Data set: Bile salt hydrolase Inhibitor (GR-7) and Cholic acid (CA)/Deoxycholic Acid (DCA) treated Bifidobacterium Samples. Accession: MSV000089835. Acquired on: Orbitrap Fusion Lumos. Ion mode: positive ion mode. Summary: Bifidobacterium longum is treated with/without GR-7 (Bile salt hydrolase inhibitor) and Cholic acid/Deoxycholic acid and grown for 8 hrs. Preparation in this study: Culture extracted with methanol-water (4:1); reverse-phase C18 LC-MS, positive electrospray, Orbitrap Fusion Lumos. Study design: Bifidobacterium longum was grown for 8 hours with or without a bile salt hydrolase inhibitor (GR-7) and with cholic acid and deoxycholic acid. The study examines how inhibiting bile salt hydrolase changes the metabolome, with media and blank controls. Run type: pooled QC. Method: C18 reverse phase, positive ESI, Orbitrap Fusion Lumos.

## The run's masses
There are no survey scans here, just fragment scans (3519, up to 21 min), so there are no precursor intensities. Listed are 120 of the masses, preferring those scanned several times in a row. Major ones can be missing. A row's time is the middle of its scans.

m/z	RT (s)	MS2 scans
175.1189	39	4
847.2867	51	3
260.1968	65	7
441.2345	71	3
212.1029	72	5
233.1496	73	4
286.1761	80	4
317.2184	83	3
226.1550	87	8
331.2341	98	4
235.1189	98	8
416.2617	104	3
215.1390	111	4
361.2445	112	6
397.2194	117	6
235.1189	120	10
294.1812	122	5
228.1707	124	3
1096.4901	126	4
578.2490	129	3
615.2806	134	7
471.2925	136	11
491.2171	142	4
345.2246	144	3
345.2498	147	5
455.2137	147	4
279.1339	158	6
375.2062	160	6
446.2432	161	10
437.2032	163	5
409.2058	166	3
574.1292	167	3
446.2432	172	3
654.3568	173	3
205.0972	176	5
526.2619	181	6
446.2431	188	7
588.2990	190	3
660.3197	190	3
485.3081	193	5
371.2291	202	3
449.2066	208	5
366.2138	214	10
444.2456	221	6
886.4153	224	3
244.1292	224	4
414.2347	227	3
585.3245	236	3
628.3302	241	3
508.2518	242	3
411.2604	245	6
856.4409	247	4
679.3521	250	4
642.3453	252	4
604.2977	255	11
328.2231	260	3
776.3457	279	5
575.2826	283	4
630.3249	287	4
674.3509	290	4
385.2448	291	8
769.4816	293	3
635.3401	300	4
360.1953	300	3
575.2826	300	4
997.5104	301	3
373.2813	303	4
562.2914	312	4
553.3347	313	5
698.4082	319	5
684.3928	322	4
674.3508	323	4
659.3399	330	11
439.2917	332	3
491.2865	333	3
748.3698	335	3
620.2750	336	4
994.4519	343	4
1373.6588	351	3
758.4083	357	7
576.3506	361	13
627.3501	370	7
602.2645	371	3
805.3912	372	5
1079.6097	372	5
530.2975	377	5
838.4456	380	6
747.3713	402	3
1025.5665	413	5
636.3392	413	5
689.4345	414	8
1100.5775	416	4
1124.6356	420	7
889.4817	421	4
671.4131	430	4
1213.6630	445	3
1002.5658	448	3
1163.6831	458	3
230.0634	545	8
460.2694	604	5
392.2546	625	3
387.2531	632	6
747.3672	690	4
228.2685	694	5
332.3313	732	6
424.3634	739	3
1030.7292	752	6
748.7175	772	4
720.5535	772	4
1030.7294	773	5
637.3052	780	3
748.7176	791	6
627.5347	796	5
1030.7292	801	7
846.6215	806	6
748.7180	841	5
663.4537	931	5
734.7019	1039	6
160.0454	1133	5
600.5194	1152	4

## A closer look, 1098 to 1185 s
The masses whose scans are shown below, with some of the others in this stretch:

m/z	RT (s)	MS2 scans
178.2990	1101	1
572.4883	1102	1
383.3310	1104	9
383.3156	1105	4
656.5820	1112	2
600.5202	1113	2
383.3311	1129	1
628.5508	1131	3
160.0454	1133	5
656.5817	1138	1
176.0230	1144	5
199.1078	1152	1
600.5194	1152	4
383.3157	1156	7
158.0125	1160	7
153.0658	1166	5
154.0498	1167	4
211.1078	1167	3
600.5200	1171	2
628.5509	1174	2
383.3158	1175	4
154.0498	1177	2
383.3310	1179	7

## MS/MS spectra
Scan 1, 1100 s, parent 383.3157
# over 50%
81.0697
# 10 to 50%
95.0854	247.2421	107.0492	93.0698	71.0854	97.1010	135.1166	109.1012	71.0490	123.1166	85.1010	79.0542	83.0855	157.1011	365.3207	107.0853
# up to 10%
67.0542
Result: Ion C23H43O4+, likely [M+H]+ of C23H42O4; structure open.
Peaks: 247.2421: C18H31+ | 157.1011: C12H13+ | 135.1166: C10H15+ | 123.1166: C9H15+ | 109.1012: C8H13+ | 107.0853: C8H11+ | 107.0492: C7H7O+ | 97.1010: C7H13+ | 95.0854: C7H11+ | 93.0698: C7H9+ | 85.1010: C6H13+ | 83.0855: C6H11+ | 81.0697: C6H9+ | 79.0542: C6H7+ | 71.0854: C5H11+ | 71.0490: C4H7O+ | 67.0542: C5H7+

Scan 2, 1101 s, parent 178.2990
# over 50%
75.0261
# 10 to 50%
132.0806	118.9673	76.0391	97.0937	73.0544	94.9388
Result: Formula: undetermined. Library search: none.

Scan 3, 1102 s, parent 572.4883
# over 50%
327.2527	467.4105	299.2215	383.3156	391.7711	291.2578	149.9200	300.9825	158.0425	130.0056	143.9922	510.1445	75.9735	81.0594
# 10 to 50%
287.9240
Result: Ion formula probably C33H66NO6+.

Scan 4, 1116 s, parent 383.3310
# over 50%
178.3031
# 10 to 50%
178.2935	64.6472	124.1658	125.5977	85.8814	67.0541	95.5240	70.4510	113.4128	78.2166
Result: Ion formula C27H43O+; adduct and structure open. A better scan would help confirm this. Some main peaks are unassigned, so the spectrum may be mixed.

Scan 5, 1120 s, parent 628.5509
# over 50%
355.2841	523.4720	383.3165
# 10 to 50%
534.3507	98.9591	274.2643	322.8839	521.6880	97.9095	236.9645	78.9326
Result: Ion formula C37H74NO6+; adduct and structure open. A better scan would help confirm this.

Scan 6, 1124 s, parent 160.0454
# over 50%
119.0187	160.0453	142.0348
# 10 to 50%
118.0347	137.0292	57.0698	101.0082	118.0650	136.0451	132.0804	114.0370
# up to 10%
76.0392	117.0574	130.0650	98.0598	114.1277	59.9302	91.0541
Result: Reads as magnesium adduct ion (MgC4H10NO4+). A better scan would help confirm this.

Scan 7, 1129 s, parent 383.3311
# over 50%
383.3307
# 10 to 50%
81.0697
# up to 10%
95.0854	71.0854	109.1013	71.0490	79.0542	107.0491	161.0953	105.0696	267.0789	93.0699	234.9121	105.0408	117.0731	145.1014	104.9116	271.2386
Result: Ion C27H43O+, likely [M+H]+ of C27H42O; structure open. Class: Steroids and steroid derivatives.
Structure candidates for C27H42O [M+H]+, most likely first: 3,5-cholestadien-7-one, CC(C)CCCC(C)C1CCC2C3C(=O)C=C4C=CCCC4(C)C3CCC12C (0.27) | CC(C)CCCC(C)C1CCC2C3=CC=C4CC(=O)CCC4(C)C3CCC21C (0.15) | not listed (0.58)
Peaks: 383.3307: C27H43O+ (precursor) | 161.0953: C11H13O+ | 145.1014: C11H13+ | 109.1013: C8H13+ | 107.0491: C7H7O+ | 105.0696: C8H9+ | 95.0854: C7H11+ | 93.0699: C7H9+ | 81.0697: C6H9+ | 79.0542: C6H7+ | 71.0854: C5H11+ | 71.0490: C4H7O+

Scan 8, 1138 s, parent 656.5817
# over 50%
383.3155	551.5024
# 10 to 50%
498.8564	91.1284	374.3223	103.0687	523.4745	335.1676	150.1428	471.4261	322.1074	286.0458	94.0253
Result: Ion formula probably C39H78NO6+.

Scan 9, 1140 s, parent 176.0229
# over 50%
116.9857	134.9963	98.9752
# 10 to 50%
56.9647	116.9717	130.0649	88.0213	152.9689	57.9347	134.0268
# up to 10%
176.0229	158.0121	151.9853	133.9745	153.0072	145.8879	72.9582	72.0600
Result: Reads as inorganic or metal-containing ion.

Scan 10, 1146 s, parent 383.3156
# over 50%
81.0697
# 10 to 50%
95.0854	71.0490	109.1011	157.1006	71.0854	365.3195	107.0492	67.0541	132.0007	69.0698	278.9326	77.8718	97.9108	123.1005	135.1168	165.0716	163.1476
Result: Ion C23H43O4+, likely [M+H]+ of C23H42O4; structure open.
Peaks: 163.1476: C12H19+ | 157.1006: C12H13+ | 135.1168: C10H15+ | 109.1011: C8H13+ | 107.0492: C7H7O+ | 95.0854: C7H11+ | 81.0697: C6H9+ | 71.0854: C5H11+ | 71.0490: C4H7O+ | 69.0698: C5H9+ | 67.0541: C5H7+

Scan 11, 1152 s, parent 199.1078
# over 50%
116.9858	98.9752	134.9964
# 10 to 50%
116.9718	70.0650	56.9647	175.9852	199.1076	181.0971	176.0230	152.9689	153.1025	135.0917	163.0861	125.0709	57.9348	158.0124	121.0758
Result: Ion formula probably C9H15N2O3+. The call may need more than this one scan. Some main peaks are unassigned, so the spectrum may be mixed.

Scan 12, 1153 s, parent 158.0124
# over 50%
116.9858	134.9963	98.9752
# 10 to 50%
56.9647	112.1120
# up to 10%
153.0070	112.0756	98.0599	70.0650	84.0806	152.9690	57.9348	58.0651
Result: Reads as calcium adduct ion (CaC4H8NO3+).

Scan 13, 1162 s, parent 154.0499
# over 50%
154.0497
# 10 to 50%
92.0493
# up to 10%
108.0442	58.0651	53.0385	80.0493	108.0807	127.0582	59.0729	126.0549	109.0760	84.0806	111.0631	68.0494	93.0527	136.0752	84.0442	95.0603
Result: Ion C7H8NO3+, likely [M+H]+ of C7H7NO3; structure open.
Peaks: 154.0497: C7H8NO3+ (precursor) | 126.0549: C6H8NO2+ | 108.0442: C6H6NO+ | 92.0493: C6H6N+ | 84.0442: C4H6NO+ | 80.0493: C5H6N+ | 68.0494: C4H6N+ | 53.0385: C4H5+

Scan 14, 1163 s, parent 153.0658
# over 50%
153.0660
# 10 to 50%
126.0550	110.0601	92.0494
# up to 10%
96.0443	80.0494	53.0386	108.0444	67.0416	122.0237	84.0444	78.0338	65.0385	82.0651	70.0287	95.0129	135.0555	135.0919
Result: [M+H]+ of C7H8N2O2: N1-Methyl-2-pyridone-5-carboxamide, Cn1cc(C(N)=O)ccc1=O, or an isomer much like it. Class: Pyridines and derivatives.
Structure candidates for C7H8N2O2 [M+H]+, most likely first: N1-Methyl-2-pyridone-5-carboxamide, Cn1cc(C(N)=O)ccc1=O (0.48) | not listed (0.52)
Peaks: 153.0660: C7H9N2O2+ (precursor) | 135.0555: C7H7N2O+ | 126.0550: C6H8NO2+ | 122.0237: C6H4NO2+ | 110.0601: C6H8NO+ | 108.0444: C6H6NO+ | 96.0443: C5H6NO+ | 95.0129: C5H3O2+ | 92.0494: C6H6N+ | 84.0444: C4H6NO+ | 82.0651: C5H8N+ | 80.0494: C5H6N+ | 78.0338: C5H4N+ | 70.0287: C3H4NO+ | 65.0385: C5H5+ | 53.0386: C4H5+

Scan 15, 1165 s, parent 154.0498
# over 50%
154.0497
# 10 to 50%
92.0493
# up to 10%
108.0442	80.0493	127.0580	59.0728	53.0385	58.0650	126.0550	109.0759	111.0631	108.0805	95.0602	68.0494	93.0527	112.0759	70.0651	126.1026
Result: Ion C7H8NO3+, likely [M+H]+ of C7H7NO3; structure open.
Peaks: 154.0497: C7H8NO3+ (precursor) | 126.0550: C6H8NO2+ | 108.0442: C6H6NO+ | 92.0493: C6H6N+ | 80.0493: C5H6N+ | 70.0651: C4H8N+ | 68.0494: C4H6N+ | 53.0385: C4H5+

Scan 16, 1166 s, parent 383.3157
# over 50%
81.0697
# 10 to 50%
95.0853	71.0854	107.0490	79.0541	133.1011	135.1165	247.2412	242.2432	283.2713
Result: Ion formula C23H43O4+; adduct and structure open. Possibly formed in the source.
Peaks: 247.2412: C18H31+ | 135.1165: C10H15+ | 133.1011: C10H13+ | 107.0490: C7H7O+ | 95.0853: C7H11+ | 81.0697: C6H9+ | 79.0541: C6H7+ | 71.0854: C5H11+

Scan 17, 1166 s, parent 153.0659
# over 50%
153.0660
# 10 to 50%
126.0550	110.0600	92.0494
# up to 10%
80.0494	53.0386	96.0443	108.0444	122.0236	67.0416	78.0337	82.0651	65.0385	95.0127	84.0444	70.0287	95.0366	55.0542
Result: [M+H]+ of C7H8N2O2: N1-Methyl-2-pyridone-5-carboxamide, Cn1cc(C(N)=O)ccc1=O, or an isomer much like it. Class: Pyridines and derivatives.
Structure candidates for C7H8N2O2 [M+H]+, most likely first: N1-Methyl-2-pyridone-5-carboxamide, Cn1cc(C(N)=O)ccc1=O (0.48) | not listed (0.52)
Peaks: 153.0660: C7H9N2O2+ (precursor) | 126.0550: C6H8NO2+ | 122.0236: C6H4NO2+ | 110.0600: C6H8NO+ | 108.0444: C6H6NO+ | 96.0443: C5H6NO+ | 95.0127: C5H3O2+ | 92.0494: C6H6N+ | 84.0444: C4H6NO+ | 82.0651: C5H8N+ | 80.0494: C5H6N+ | 78.0337: C5H4N+ | 70.0287: C3H4NO+ | 65.0385: C5H5+ | 55.0542: C4H7+ | 53.0386: C4H5+

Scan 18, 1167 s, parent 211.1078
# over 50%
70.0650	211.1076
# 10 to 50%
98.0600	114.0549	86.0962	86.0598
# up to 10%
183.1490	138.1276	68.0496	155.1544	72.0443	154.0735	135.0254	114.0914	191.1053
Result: Ion C10H15N2O3+, likely [M+H]+ of C10H14N2O3; structure open. Class: Carboxylic acids and derivatives.
Structure candidates for C10H14N2O3 [M+H]+, most likely first: Cyclic-Pro-hyp, O=C1C2CC(O)CN2C(=O)C2CCCN12 (0.30) | not listed (0.70)
Peaks: 211.1076: C10H15N2O3+ (precursor) | 114.0914: C6H12NO+ | 114.0549: C5H8NO2+ | 98.0600: C5H8NO+ | 86.0962: C5H12N+ | 86.0598: C4H8NO+ | 72.0443: C3H6NO+ | 70.0650: C4H8N+ | 68.0496: C4H6N+

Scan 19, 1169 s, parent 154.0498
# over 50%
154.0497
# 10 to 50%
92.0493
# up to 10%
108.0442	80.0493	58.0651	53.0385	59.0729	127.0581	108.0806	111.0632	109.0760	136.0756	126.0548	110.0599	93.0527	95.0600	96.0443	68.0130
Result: Ion C7H8NO3+, likely [M+H]+ of C7H7NO3; structure open.
Peaks: 154.0497: C7H8NO3+ (precursor) | 126.0548: C6H8NO2+ | 110.0599: C6H8NO+ | 108.0442: C6H6NO+ | 96.0443: C5H6NO+ | 92.0493: C6H6N+ | 80.0493: C5H6N+ | 68.0130: C3H2NO+ | 53.0385: C4H5+

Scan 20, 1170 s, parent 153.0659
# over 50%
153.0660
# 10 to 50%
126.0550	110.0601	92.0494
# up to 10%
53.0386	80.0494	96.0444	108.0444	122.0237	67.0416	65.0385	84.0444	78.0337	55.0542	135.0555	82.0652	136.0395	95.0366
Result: [M+H]+ of C7H8N2O2: N1-Methyl-2-pyridone-5-carboxamide, Cn1cc(C(N)=O)ccc1=O, or an isomer much like it. Class: Pyridines and derivatives.
Structure candidates for C7H8N2O2 [M+H]+, most likely first: N1-Methyl-2-pyridone-5-carboxamide, Cn1cc(C(N)=O)ccc1=O (0.48) | not listed (0.52)
Peaks: 153.0660: C7H9N2O2+ (precursor) | 136.0395: C7H6NO2+ | 135.0555: C7H7N2O+ | 126.0550: C6H8NO2+ | 122.0237: C6H4NO2+ | 110.0601: C6H8NO+ | 108.0444: C6H6NO+ | 96.0444: C5H6NO+ | 92.0494: C6H6N+ | 84.0444: C4H6NO+ | 82.0652: C5H8N+ | 80.0494: C5H6N+ | 78.0337: C5H4N+ | 65.0385: C5H5+ | 55.0542: C4H7+ | 53.0386: C4H5+

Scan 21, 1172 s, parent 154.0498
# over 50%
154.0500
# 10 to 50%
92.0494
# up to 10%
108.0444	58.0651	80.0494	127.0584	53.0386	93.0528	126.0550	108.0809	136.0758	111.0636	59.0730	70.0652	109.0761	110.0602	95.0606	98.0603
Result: Ion C7H8NO3+, likely [M+H]+ of C7H7NO3; structure open.
Peaks: 154.0500: C7H8NO3+ (precursor) | 126.0550: C6H8NO2+ | 110.0602: C6H8NO+ | 108.0444: C6H6NO+ | 98.0603: C5H8NO+ | 92.0494: C6H6N+ | 80.0494: C5H6N+ | 70.0652: C4H8N+ | 53.0386: C4H5+

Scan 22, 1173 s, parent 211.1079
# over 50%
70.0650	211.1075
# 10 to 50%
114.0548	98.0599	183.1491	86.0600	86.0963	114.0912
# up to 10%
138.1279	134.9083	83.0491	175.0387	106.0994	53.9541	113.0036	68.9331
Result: Ion C10H15N2O3+, likely [M+H]+ of C10H14N2O3; structure open. Class: Carboxylic acids and derivatives.
Structure candidates for C10H14N2O3 [M+H]+, most likely first: Cyclic-Pro-hyp, O=C1C2CC(O)CN2C(=O)C2CCCN12 (0.29) | not listed (0.71)
Peaks: 211.1075: C10H15N2O3+ (precursor) | 114.0912: C6H12NO+ | 114.0548: C5H8NO2+ | 98.0599: C5H8NO+ | 86.0963: C5H12N+ | 86.0600: C4H8NO+ | 83.0491: C5H7O+ | 70.0650: C4H8N+

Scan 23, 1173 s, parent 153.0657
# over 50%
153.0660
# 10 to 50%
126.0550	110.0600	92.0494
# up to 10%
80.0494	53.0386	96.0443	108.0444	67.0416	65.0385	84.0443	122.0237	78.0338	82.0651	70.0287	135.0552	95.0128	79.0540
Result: [M+H]+ of C7H8N2O2: N1-Methyl-2-pyridone-5-carboxamide, Cn1cc(C(N)=O)ccc1=O, or an isomer much like it. Class: Pyridines and derivatives.
Structure candidates for C7H8N2O2 [M+H]+, most likely first: N1-Methyl-2-pyridone-5-carboxamide, Cn1cc(C(N)=O)ccc1=O (0.48) | not listed (0.52)
Peaks: 153.0660: C7H9N2O2+ (precursor) | 135.0552: C7H7N2O+ | 126.0550: C6H8NO2+ | 122.0237: C6H4NO2+ | 110.0600: C6H8NO+ | 108.0444: C6H6NO+ | 96.0443: C5H6NO+ | 95.0128: C5H3O2+ | 92.0494: C6H6N+ | 84.0443: C4H6NO+ | 82.0651: C5H8N+ | 80.0494: C5H6N+ | 78.0338: C5H4N+ | 70.0287: C3H4NO+ | 65.0385: C5H5+ | 53.0386: C4H5+

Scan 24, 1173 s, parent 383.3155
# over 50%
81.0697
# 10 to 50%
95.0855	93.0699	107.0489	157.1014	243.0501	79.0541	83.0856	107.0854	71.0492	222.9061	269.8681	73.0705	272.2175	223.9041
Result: Ion formula probably C23H43O4+. Possibly formed in the source.
Peaks: 157.1014: C12H13+ | 107.0854: C8H11+ | 107.0489: C7H7O+ | 95.0855: C7H11+ | 93.0699: C7H9+ | 83.0856: C6H11+ | 81.0697: C6H9+ | 79.0541: C6H7+ | 71.0492: C4H7O+

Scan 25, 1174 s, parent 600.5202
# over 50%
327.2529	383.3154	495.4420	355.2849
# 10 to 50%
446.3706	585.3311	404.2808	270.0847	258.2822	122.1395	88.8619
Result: Ion formula C35H70NO6+; adduct and structure open.
Peaks: 495.4420: C34H57NO+• | 383.3154: C23H43O4+ | 355.2849: C21H39O4+ | 327.2529: C19H35O4+

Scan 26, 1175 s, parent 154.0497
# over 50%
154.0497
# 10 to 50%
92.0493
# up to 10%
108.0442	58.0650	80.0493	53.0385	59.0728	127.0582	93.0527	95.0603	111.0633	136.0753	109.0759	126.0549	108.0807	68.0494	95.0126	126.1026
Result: Ion C7H8NO3+, likely [M+H]+ of C7H7NO3; structure open.
Peaks: 154.0497: C7H8NO3+ (precursor) | 126.0549: C6H8NO2+ | 108.0442: C6H6NO+ | 95.0126: C5H3O2+ | 92.0493: C6H6N+ | 80.0493: C5H6N+ | 68.0494: C4H6N+ | 53.0385: C4H5+

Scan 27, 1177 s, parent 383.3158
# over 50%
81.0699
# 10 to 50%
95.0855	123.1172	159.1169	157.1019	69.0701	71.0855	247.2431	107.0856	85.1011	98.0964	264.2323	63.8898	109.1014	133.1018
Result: Ion formula C23H43O4+; adduct and structure open. Possibly formed in the source.
Peaks: 159.1169: C12H15+ | 157.1019: C12H13+ | 133.1018: C10H13+ | 123.1172: C9H15+ | 109.1014: C8H13+ | 107.0856: C8H11+ | 95.0855: C7H11+ | 85.1011: C6H13+ | 81.0699: C6H9+ | 71.0855: C5H11+ | 69.0701: C5H9+

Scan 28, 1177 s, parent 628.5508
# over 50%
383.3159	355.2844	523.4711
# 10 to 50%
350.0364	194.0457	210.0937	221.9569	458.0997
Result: Ion C37H74NO6+, likely [M+NH4]+ of C37H70O6; structure open. Class: Glycerolipids.
Peaks: 523.4711: C33H63O4+ | 383.3159: C23H43O4+ | 355.2844: C21H39O4+

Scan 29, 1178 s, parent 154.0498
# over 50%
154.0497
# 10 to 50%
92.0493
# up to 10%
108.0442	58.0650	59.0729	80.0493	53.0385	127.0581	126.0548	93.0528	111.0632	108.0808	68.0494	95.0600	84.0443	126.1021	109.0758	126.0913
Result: Ion C7H8NO3+, likely [M+H]+ of C7H7NO3; structure open.
Peaks: 154.0497: C7H8NO3+ (precursor) | 126.0548: C6H8NO2+ | 108.0442: C6H6NO+ | 92.0493: C6H6N+ | 84.0443: C4H6NO+ | 80.0493: C5H6N+ | 68.0494: C4H6N+ | 53.0385: C4H5+

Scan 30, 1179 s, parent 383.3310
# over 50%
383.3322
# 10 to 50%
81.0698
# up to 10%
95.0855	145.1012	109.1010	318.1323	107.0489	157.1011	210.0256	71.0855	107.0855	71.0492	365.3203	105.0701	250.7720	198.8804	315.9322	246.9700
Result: Ion formula C27H43O+; adduct and structure open. Class: Steroids and steroid derivatives.
Peaks: 383.3322: C27H43O+ (precursor) | 365.3203: C27H41+ | 157.1011: C12H13+ | 145.1012: C11H13+ | 109.1010: C8H13+ | 107.0855: C8H11+ | 107.0489: C7H7O+ | 105.0701: C8H9+ | 95.0855: C7H11+ | 81.0698: C6H9+ | 71.0855: C5H11+ | 71.0492: C4H7O+

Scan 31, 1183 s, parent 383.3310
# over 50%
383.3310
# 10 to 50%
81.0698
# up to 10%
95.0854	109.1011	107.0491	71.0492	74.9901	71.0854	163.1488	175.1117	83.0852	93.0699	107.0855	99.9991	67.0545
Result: Ion formula C27H43O+; adduct and structure open.
Peaks: 383.3310: C27H43O+ (precursor) | 175.1117: C12H15O+ | 163.1488: C12H19+ | 109.1011: C8H13+ | 107.0855: C8H11+ | 107.0491: C7H7O+ | 95.0854: C7H11+ | 93.0699: C7H9+ | 83.0852: C6H11+ | 81.0698: C6H9+ | 71.0854: C5H11+ | 71.0492: C4H7O+ | 67.0545: C5H7+

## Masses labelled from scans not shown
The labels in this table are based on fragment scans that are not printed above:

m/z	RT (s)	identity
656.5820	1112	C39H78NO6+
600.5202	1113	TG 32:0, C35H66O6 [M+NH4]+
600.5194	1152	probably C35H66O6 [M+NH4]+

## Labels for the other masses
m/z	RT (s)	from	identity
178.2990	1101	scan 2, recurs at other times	unknown (perhaps background, or a peak's tail)
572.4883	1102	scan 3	tentatively C33H66NO6+
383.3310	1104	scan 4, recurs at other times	probably C27H43O+ (the spectrum may be mixed) (perhaps background, or a peak's tail)
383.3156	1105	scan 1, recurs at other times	probably C23H42O4 [M+H]+ (perhaps background, or a peak's tail)
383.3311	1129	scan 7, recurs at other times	probably C27H42O [M+H]+ (perhaps background, or a peak's tail)
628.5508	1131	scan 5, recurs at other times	probably C37H74NO6+ (perhaps background, or a peak's tail)
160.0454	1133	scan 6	probably a magnesium adduct ion
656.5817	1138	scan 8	tentatively C39H78NO6+
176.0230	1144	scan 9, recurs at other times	probably an inorganic or metal-containing ion (perhaps background, or a peak's tail)
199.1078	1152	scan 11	tentatively C9H15N2O3+ (the spectrum may be mixed)
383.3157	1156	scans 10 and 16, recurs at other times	probably C23H42O4 [M+H]+ (perhaps background, or a peak's tail)
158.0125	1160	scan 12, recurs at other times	probably a calcium adduct ion (perhaps background, or a peak's tail)
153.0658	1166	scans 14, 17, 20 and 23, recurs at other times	N1-Methyl-2-pyridone-5-carboxamide or an isomer, C7H8N2O2 [M+H]+ (perhaps background, or a peak's tail)
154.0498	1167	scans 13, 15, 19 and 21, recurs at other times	probably C7H7NO3 [M+H]+ (perhaps background, or a peak's tail)
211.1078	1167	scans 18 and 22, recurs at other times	probably C10H14N2O3 [M+H]+ (perhaps background, or a peak's tail)
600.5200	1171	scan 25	C35H70NO6+
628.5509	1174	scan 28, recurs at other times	probably C37H70O6 [M+NH4]+ (perhaps background, or a peak's tail)
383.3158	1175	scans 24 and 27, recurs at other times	tentatively C23H43O4+ (perhaps background, or a peak's tail)
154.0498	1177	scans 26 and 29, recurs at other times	probably C7H7NO3 [M+H]+ (perhaps background, or a peak's tail)
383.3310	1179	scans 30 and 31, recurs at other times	C27H43O+ (perhaps background, or a peak's tail)